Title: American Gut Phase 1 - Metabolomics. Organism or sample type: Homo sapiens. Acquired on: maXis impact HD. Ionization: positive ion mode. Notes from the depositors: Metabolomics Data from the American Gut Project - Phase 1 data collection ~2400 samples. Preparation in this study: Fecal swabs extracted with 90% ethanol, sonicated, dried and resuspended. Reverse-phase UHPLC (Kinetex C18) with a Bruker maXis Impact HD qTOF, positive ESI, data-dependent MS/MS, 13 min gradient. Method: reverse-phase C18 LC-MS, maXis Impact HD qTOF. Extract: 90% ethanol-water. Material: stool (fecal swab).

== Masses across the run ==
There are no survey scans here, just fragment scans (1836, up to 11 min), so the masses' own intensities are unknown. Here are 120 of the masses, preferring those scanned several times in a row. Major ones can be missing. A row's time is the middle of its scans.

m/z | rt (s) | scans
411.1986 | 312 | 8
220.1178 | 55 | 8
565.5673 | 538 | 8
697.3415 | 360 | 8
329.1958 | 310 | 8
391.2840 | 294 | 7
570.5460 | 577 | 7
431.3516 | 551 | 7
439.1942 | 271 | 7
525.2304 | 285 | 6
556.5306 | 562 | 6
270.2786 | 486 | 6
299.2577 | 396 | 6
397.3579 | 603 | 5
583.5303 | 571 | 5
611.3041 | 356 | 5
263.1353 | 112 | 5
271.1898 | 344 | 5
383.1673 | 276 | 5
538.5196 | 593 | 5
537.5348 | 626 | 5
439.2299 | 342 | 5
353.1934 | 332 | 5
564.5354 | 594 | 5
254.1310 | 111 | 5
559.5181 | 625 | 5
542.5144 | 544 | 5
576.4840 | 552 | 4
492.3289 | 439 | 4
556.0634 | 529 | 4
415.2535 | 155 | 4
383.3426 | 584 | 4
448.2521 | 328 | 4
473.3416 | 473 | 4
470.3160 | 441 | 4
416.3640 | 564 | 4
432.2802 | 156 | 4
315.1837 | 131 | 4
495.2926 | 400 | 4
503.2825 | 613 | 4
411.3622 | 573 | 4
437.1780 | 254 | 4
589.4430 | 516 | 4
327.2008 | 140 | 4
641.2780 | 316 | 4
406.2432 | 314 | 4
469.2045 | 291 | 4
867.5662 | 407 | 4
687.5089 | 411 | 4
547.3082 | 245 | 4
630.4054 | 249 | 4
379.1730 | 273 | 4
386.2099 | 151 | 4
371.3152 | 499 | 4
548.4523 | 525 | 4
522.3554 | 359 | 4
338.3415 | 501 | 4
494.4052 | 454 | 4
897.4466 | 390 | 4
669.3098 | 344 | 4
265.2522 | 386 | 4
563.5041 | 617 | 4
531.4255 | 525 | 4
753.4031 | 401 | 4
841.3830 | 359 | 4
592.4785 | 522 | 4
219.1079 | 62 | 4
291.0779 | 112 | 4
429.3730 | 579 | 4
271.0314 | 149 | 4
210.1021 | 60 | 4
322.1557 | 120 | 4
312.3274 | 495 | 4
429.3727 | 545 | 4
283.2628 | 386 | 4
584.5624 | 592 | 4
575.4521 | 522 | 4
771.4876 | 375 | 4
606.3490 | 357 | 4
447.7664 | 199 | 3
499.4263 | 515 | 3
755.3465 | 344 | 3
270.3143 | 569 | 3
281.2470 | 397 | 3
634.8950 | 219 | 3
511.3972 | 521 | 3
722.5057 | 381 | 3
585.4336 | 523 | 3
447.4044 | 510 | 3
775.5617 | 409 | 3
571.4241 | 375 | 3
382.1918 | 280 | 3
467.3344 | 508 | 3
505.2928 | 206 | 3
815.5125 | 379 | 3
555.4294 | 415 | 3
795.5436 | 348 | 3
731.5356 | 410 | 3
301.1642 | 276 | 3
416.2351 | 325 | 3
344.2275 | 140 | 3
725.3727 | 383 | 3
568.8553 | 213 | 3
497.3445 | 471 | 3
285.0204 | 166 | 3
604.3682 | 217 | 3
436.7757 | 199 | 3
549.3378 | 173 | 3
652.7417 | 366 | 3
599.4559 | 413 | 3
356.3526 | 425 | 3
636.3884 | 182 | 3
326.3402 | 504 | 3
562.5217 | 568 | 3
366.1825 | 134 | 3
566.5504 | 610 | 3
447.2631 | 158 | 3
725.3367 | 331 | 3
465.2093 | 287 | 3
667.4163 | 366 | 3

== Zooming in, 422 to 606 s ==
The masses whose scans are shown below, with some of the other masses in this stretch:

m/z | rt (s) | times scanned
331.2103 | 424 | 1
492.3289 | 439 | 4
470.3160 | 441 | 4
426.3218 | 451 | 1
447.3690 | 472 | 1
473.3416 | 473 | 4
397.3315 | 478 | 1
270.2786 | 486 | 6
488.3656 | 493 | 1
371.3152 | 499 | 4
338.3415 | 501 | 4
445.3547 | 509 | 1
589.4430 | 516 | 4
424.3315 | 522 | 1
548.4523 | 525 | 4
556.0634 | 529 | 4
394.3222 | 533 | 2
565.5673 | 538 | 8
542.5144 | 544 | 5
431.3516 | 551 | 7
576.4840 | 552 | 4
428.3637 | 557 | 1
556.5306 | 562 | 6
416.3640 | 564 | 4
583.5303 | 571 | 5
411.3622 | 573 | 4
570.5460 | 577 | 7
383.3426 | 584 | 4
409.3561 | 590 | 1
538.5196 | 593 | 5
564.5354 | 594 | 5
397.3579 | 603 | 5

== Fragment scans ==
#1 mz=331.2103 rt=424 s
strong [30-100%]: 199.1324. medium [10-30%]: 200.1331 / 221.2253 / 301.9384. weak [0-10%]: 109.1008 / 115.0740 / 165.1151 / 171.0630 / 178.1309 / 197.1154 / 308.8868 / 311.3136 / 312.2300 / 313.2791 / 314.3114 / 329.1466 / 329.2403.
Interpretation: By mass alone: 109.1008 C8H13+. Ranked ion formulas (unconfirmed): C17H31O6+ 0.16.

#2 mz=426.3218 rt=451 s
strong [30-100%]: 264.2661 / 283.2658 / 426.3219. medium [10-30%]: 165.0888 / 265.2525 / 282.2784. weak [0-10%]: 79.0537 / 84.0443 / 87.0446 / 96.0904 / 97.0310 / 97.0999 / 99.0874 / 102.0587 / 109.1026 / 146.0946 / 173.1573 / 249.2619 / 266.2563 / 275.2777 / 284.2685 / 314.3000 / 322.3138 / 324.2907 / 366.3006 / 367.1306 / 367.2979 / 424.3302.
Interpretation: Tentative composition C24H44NO5+.

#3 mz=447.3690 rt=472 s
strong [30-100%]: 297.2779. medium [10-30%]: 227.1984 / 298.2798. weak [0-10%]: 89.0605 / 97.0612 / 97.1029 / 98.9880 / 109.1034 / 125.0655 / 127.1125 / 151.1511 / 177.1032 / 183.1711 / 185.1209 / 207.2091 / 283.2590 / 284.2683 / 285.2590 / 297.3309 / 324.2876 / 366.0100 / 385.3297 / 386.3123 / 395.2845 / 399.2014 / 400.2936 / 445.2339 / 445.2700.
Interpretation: By mass alone: 127.1125 C8H15O+. Ranked ion formulas (unconfirmed): C25H51O6+ 0.16.

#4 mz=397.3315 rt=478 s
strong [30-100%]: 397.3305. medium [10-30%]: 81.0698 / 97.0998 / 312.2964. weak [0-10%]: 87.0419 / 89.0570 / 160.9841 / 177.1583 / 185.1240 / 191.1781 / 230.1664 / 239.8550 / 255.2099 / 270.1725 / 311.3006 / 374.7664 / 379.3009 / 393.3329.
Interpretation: Tentative composition C22H46NaO4+. This ion alone may not settle the call.

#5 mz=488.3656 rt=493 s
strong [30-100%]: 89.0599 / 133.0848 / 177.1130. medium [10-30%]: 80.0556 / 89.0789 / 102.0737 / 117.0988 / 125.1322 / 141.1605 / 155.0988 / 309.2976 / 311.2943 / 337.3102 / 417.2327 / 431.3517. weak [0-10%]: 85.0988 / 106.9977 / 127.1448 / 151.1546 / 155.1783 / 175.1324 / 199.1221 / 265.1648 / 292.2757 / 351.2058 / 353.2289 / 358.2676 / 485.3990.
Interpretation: By mass alone: 125.1322 C9H17+, 89.0599 C4H9O2+. Possible markers: 89.0599 (polyethylene glycol unit).

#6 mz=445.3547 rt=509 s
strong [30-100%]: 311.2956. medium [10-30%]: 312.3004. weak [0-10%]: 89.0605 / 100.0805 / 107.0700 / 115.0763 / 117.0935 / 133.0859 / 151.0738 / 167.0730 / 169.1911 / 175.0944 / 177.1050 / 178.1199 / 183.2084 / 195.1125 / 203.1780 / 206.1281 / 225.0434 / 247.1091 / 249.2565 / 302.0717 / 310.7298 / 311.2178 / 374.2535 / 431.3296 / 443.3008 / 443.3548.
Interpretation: Tentative composition C25H49O6+. This scan alone may not settle the call.
Fragment ions:
  311.2956 C20H39O2+ loss of C5H10O4
  249.2565 C18H33+ loss of C7H16O6
  115.0763 C6H11O2+
  107.0700 C4H11O3+

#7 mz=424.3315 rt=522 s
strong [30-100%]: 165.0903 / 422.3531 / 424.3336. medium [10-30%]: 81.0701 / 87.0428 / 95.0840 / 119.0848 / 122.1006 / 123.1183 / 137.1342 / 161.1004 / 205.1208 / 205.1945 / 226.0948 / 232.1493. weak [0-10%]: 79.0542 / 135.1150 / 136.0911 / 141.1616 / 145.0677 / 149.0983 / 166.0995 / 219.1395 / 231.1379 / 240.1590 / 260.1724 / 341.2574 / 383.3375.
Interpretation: By mass alone: 119.0848 C9H11+, 81.0701 C6H9+, 79.0542 C6H7+.

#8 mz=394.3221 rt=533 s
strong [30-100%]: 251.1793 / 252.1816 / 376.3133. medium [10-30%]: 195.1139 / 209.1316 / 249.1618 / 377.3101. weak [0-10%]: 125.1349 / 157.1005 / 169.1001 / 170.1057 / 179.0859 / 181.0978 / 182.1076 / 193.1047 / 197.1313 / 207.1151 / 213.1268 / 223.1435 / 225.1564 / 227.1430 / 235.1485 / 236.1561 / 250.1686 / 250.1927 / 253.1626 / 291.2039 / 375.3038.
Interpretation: Neutral losses: H2O to 376.3133. By mass alone: 157.1005 C12H13+.

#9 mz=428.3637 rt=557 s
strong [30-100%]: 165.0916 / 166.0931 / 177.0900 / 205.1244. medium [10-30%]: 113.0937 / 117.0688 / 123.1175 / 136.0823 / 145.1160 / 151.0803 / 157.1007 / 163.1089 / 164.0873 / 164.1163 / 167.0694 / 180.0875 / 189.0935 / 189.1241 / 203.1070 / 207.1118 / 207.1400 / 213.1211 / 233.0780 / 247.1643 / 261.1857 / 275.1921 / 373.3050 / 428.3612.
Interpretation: By mass alone: 157.1007 C12H13+, 123.1175 C9H15+.

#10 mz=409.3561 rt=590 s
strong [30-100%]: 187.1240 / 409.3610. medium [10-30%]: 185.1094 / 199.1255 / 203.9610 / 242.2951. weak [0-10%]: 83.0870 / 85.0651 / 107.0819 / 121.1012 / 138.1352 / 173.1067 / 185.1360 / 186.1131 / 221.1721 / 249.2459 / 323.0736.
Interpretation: By mass alone: 173.1067 C11H13N2+, 121.1012 C9H13+, 85.0651 C5H9O+.

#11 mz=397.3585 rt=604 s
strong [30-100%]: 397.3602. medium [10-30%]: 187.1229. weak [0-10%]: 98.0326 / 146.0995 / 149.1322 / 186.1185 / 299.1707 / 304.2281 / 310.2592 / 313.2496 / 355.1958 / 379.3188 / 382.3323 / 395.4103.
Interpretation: Tentative composition C27H45N2+.

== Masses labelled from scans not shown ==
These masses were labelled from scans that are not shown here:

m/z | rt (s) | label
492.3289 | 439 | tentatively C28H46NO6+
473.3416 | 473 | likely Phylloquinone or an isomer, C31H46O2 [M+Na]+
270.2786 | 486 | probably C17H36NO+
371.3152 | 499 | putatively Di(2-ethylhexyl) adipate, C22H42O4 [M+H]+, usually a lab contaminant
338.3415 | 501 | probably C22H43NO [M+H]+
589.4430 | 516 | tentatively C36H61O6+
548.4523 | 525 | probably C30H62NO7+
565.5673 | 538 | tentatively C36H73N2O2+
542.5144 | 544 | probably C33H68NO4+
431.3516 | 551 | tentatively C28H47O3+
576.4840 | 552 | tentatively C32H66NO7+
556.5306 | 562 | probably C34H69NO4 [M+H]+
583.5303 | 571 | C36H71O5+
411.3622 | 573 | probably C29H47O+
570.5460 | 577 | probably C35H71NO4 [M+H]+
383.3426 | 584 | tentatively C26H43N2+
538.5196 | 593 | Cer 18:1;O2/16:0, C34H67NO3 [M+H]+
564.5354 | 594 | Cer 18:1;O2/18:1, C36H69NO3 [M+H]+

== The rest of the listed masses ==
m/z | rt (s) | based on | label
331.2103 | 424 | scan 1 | no label
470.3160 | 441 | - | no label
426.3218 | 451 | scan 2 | tentatively C24H44NO5+
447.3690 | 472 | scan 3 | no label
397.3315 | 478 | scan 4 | tentatively C22H46NaO4+
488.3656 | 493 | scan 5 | no label
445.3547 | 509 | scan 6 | tentatively C25H49O6+
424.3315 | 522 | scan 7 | no label
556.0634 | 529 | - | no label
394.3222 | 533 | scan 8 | no label
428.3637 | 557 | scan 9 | no label
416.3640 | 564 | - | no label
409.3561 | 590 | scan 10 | no label
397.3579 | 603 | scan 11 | tentatively C27H45N2+